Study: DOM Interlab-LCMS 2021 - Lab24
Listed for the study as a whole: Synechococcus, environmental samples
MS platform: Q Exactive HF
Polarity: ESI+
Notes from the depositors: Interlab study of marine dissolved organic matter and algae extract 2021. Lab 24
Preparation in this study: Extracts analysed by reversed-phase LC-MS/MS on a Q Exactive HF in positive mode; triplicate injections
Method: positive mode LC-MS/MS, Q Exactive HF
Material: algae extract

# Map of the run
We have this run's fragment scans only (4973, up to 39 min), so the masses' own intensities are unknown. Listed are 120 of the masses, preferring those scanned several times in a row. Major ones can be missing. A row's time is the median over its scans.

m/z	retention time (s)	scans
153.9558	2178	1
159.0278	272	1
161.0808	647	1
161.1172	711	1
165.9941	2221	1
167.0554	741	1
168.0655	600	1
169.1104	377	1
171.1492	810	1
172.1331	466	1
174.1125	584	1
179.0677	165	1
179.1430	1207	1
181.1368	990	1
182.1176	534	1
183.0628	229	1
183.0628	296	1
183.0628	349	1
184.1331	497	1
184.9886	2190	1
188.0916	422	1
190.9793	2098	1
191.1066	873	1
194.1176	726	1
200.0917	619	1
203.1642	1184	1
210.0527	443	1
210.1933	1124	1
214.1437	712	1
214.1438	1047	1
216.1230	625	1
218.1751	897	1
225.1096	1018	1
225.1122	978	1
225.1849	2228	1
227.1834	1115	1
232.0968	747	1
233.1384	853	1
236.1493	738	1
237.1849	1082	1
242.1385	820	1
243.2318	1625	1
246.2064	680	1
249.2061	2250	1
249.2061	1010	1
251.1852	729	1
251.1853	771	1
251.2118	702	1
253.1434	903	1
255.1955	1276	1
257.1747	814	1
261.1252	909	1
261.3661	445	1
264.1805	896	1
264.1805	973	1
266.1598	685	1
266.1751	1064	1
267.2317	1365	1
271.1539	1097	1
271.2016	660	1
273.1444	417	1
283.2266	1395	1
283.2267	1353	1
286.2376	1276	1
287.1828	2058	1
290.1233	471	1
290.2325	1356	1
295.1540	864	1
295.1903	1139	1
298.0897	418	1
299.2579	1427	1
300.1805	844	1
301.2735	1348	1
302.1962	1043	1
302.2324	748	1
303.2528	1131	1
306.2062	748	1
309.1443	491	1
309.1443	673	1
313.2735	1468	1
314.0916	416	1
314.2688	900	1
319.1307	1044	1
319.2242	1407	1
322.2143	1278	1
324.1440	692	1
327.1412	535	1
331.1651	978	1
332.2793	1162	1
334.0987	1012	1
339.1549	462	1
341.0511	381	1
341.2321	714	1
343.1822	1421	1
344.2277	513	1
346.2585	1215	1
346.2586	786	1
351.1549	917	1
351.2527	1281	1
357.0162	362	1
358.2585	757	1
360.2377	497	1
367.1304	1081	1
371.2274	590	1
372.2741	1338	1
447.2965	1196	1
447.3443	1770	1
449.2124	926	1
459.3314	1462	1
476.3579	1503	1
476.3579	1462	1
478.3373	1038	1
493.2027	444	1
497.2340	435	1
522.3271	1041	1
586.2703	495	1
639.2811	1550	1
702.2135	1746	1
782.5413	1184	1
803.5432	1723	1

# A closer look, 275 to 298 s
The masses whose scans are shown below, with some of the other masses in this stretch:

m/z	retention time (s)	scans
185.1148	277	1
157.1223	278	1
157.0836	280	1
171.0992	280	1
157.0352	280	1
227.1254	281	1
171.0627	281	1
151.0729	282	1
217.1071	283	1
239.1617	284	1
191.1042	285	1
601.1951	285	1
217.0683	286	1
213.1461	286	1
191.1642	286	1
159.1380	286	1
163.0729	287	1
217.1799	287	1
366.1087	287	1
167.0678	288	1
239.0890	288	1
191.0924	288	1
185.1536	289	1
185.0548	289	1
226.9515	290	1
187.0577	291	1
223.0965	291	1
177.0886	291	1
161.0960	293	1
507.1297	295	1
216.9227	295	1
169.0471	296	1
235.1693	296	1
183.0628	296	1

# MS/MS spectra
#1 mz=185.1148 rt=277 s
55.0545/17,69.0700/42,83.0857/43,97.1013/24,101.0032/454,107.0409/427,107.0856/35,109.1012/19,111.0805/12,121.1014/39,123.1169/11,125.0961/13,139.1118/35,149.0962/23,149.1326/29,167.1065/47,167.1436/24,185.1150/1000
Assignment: Tentative composition C8H18NaO3+.

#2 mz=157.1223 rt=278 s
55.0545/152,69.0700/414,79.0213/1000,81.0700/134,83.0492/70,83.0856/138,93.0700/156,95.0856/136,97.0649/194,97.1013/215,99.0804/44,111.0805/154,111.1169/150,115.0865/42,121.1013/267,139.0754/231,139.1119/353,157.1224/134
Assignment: Likely formula C9H16O2 ([M+H]+, ion C9H17O2+). Confidence 0.95.
Peak assignments:
- m/z 55.0545 C4H7+
- m/z 69.0700 C5H9+
- m/z 81.0700 C6H9+
- m/z 83.0492 C5H7O+
- m/z 83.0856 C6H11+
- m/z 93.0700 C7H9+
- m/z 95.0856 C7H11+
- m/z 97.0649 C6H9O+
- m/z 97.1013 C7H13+
- m/z 99.0804 C6H11O+
- m/z 111.0805 C7H11O+
- m/z 111.1169 C8H15+
- m/z 139.1119 C9H15O+
- m/z 157.1224 C9H17O2+ precursor
Chance of each structure for C9H16O2 [M+H]+:
- Delta-nonalactone, CCCCC1CCCC(=O)O1, p=0.10
- not listed, p=0.90

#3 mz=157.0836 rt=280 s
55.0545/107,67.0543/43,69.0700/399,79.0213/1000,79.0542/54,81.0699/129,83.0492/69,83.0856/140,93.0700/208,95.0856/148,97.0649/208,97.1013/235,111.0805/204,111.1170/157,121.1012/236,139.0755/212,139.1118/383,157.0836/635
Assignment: Likely formula C6H14O3 ([M+Na]+, ion C6H14NaO3+). Some main peaks are unassigned, so the spectrum may be mixed.

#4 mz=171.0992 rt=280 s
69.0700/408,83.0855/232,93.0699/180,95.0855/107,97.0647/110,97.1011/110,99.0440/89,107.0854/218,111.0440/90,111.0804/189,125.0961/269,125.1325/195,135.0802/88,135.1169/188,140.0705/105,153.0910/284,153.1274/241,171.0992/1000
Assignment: Small ions: 140.0705 C7H10NO2+, 111.0440 C6H7O2+, 99.0440 C5H7O2+, 97.0647 C6H9O+. Formula: undetermined. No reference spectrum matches.

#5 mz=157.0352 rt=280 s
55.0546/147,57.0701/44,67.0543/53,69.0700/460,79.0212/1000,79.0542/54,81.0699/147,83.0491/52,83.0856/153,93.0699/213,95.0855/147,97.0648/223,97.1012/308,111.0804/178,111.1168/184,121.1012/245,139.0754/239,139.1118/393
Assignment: Tentative composition C4H13O2S2+. Some main peaks are unassigned, so the spectrum may be mixed.

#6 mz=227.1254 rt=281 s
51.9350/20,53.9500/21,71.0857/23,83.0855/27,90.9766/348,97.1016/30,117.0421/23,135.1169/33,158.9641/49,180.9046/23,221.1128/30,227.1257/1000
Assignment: Composition C10H20NaO4+; not identified further. Another ion of the same compound would help confirm this.

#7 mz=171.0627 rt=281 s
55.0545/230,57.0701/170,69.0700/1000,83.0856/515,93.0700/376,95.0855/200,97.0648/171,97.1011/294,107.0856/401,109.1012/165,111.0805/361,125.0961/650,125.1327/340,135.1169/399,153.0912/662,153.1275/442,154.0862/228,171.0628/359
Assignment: Likely formula C6H12O4 ([M+Na]+, ion C6H12NaO4+).

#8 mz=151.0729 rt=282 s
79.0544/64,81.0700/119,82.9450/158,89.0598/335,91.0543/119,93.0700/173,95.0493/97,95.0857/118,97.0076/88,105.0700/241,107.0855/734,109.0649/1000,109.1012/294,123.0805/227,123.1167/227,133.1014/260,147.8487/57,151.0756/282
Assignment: Likely formula C9H10O2 ([M+H]+, ion C9H11O2+). Confidence 0.78.
Peak assignments:
- m/z 79.0544 C6H7+
- m/z 81.0700 C6H9+
- m/z 91.0543 C7H7+
- m/z 93.0700 C7H9+
- m/z 95.0493 C6H7O+
- m/z 95.0857 C7H11+
- m/z 105.0700 C8H9+
- m/z 107.0855 C8H11+
- m/z 109.0649 C7H9O+
- m/z 123.0805 C8H11O+
- m/z 151.0756 C9H11O2+ precursor

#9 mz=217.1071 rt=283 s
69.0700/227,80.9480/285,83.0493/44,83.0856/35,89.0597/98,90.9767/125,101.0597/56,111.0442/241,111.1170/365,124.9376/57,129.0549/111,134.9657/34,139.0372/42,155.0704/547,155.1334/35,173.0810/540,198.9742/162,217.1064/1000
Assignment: Likely formula C10H16O5 ([M+H]+, ion C10H17O5+). Confidence 0.80.
Peak assignments:
- m/z 69.0700 C5H9+
- m/z 83.0493 C5H7O+
- m/z 83.0856 C6H11+
- m/z 89.0597 C4H9O2+
- m/z 101.0597 C5H9O2+
- m/z 111.0442 C6H7O2+
- m/z 111.1170 C8H15+
- m/z 129.0549 C6H9O3+
- m/z 155.0704 C8H11O3+
- m/z 173.0810 C8H13O4+
- m/z 217.1064 C10H17O5+ precursor
Chance of each structure:
- Lactone G (AA-DEG), O=C1CCCCC(=O)OCCOCCO1 as [M+H]+, p=0.47
- bis(2-hydroxyethyl) hexanedioate, O=C(CCCCC(=O)OCCO)OCCO as [M+H-H2O]+, p=0.08
- not listed, p=0.45

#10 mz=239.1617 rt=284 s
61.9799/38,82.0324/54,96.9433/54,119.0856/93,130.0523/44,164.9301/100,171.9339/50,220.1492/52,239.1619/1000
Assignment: Tentative composition C12H24NaO3+. Another ion of the same compound would help confirm this.

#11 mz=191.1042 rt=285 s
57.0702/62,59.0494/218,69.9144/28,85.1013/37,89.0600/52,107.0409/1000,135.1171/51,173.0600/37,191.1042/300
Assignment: Tentative composition C10H16NaO2+. This scan alone may not settle the call. Some main peaks are unassigned, so the spectrum may be mixed.

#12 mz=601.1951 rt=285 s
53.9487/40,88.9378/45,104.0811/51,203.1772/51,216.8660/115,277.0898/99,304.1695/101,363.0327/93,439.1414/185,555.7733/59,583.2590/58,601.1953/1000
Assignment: Likely formula C21H38O18 ([M+Na]+, ion C21H38NaO18+).

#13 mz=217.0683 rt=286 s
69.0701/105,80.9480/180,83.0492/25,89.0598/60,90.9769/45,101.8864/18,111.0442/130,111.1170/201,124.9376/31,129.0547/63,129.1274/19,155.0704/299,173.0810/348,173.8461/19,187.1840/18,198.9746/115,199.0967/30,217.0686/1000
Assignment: Tentative composition C7H14NaO6+. Possibly formed in the source.

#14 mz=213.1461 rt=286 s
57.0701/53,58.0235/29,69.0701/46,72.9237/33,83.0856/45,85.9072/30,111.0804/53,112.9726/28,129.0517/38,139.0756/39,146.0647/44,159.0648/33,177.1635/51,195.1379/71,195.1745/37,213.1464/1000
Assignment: Composition C10H22NaO3+; not identified further. Another ion of the same compound would help confirm this.

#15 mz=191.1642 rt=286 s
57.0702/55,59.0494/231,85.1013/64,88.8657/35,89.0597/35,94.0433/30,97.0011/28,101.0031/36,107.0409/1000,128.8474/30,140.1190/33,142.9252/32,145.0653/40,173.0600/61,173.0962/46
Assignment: Tentative composition C10H23O3+. Some main peaks are unassigned, so the spectrum may be mixed.

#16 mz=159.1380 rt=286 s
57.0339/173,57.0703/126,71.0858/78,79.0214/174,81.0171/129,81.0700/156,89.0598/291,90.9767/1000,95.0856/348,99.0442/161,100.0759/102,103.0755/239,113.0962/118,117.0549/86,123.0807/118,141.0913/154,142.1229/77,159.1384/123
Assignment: Likely formula C9H18O2 ([M+H]+, ion C9H19O2+).

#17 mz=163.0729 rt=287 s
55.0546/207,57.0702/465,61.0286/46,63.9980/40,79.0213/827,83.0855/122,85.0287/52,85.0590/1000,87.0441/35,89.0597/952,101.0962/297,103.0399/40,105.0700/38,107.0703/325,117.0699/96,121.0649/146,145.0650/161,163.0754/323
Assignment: Likely formula C10H10O2 ([M+H]+, ion C10H11O2+).

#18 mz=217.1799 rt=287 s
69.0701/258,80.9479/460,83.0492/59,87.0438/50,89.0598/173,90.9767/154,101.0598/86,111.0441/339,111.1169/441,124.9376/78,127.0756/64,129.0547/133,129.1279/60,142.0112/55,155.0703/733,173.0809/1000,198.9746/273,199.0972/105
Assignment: Tentative composition C12H25O3+.

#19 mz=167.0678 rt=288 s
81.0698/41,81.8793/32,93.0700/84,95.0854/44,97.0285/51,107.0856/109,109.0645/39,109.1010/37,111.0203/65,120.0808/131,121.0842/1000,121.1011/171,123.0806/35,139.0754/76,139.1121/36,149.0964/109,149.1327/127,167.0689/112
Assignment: Small ions: 97.0285 C5H5O2+. Formula: undetermined. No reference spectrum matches.

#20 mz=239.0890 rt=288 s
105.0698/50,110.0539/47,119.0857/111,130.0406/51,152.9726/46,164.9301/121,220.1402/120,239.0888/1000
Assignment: Tentative composition C10H16NaO5+. Another ion of the same compound would help confirm this.

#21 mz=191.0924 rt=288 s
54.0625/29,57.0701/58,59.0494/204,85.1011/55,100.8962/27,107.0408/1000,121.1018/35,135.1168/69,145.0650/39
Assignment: Mass differences fit C5H8O4 to 59.0494. Small ions: 85.1011 C6H13+, 59.0494 C3H7O+, 57.0701 C4H9+. Formula: undetermined. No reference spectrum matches.

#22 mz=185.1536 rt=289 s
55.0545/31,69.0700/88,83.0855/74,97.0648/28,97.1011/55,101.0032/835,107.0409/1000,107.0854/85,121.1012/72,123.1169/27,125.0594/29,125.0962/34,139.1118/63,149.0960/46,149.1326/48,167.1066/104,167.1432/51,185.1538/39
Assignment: Likely formula C11H20O2 ([M+H]+, ion C11H21O2+).

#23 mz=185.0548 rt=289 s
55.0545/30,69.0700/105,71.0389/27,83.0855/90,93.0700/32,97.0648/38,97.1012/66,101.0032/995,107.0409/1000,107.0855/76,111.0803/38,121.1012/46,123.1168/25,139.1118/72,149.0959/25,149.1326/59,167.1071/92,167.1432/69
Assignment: Formula: undetermined. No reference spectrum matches.

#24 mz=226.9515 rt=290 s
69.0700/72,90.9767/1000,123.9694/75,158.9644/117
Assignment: Likely salt cluster ion. Confidence 0.65.

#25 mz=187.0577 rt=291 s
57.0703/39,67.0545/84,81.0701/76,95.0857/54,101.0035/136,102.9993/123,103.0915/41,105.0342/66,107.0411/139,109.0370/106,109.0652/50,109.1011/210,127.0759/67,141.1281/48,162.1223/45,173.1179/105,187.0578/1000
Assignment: Tentative composition C6H12NaO5+. Another ion of the same compound would help confirm this.

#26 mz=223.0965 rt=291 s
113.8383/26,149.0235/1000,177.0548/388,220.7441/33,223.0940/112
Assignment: [M+H]+ of C12H14O4; best candidate, uncertain: Diethyl phthalate, CCOC(=O)c1ccccc1C(=O)OCC. Confidence 0.60.
Peak assignments:
- m/z 149.0235 C8H5O3+
- m/z 177.0548 C10H9O3+
- m/z 223.0940 C12H15O4+ precursor
Chance of each structure for C12H14O4 [M+H]+:
- Diethyl phthalate, CCOC(=O)c1ccccc1C(=O)OCC, p=0.60
- not listed, p=0.40

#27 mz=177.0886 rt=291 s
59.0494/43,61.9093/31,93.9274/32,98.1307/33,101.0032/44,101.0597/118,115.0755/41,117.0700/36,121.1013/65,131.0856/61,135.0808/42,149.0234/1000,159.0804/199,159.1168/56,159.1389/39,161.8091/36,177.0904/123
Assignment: Composition C9H14NaO2+; not identified further. Another ion of the same compound would help confirm this. Some main peaks are unassigned, so the spectrum may be mixed.

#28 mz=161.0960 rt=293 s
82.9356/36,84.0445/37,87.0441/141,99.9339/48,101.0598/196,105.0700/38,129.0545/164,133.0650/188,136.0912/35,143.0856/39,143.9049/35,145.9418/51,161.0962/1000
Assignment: Tentative composition C11H13O+. Possibly formed in the source.

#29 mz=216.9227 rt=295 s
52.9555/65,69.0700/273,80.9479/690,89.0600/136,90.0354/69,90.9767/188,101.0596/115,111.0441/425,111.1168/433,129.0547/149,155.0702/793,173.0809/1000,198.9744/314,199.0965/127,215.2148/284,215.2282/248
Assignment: Formula: undetermined. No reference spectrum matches.

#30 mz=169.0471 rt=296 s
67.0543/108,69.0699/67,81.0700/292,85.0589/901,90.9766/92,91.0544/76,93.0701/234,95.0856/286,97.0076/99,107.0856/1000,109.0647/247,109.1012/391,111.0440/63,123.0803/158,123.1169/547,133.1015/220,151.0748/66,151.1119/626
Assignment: Tentative composition C6H10NaO4+. Some main peaks are unassigned, so the spectrum may be mixed.

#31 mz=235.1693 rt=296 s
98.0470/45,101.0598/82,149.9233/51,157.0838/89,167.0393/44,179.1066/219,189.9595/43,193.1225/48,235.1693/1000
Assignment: Composition C15H23O2+; not identified further. Confidence 0.90.
Peak assignments:
- m/z 101.0598 C5H9O2+
- m/z 179.1066 C11H15O2+
- m/z 193.1225 C12H17O2+
- m/z 235.1693 C15H23O2+ precursor

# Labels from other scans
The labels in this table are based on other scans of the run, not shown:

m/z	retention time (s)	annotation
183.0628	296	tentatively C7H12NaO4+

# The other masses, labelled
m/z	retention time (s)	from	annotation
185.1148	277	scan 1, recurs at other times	tentatively C8H18NaO3+ (perhaps background, or a peak's tail)
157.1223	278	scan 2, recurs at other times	probably C9H16O2 [M+H]+ (perhaps background, or a peak's tail)
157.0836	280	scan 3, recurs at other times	probably C6H14O3 [M+Na]+ (the spectrum may be mixed) (perhaps background, or a peak's tail)
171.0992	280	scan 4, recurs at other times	unknown (perhaps background, or a peak's tail)
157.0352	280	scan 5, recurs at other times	tentatively C4H13O2S2+ (the spectrum may be mixed) (perhaps background, or a peak's tail)
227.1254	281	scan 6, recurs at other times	probably C10H20NaO4+ (perhaps background, or a peak's tail)
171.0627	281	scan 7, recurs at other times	probably C6H12O4 [M+Na]+ (perhaps background, or a peak's tail)
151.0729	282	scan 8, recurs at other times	probably C9H10O2 [M+H]+ (perhaps background, or a peak's tail)
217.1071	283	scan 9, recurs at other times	probably C10H16O5 [M+H]+ (perhaps background, or a peak's tail)
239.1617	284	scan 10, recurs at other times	tentatively C12H24NaO3+ (perhaps background, or a peak's tail)
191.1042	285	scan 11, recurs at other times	tentatively C10H16NaO2+ (the spectrum may be mixed) (perhaps background, or a peak's tail)
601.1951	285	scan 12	probably C21H38O18 [M+Na]+
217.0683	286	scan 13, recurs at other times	tentatively C7H14NaO6+ (perhaps background, or a peak's tail)
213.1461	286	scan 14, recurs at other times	probably C10H22NaO3+ (perhaps background, or a peak's tail)
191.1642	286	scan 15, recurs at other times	tentatively C10H23O3+ (the spectrum may be mixed) (perhaps background, or a peak's tail)
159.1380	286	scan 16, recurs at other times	probably C9H18O2 [M+H]+ (perhaps background, or a peak's tail)
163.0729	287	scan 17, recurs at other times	probably C10H10O2 [M+H]+ (perhaps background, or a peak's tail)
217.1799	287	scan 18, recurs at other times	tentatively C12H25O3+ (perhaps background, or a peak's tail)
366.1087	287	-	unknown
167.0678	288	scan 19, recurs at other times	unknown (perhaps background, or a peak's tail)
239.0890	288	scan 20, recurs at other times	tentatively C10H16NaO5+ (perhaps background, or a peak's tail)
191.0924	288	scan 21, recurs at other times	unknown (perhaps background, or a peak's tail)
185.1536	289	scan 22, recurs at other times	probably C11H20O2 [M+H]+ (perhaps background, or a peak's tail)
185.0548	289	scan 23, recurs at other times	unknown (perhaps background, or a peak's tail)
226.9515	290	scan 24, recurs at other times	probably a salt cluster ion (perhaps background, or a peak's tail)
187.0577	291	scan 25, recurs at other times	tentatively C6H12NaO5+ (perhaps background, or a peak's tail)
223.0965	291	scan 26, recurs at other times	tentatively Diethyl phthalate, C12H14O4 [M+H]+, usually a lab contaminant (perhaps background, or a peak's tail)
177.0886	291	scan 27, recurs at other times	probably C9H14NaO2+ (the spectrum may be mixed) (perhaps background, or a peak's tail)
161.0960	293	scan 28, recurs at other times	tentatively C11H13O+ (perhaps background, or a peak's tail)
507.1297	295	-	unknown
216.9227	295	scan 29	unknown
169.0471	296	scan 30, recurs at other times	tentatively C6H10NaO4+ (the spectrum may be mixed) (perhaps background, or a peak's tail)
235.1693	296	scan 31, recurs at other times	C15H23O2+ (perhaps background, or a peak's tail)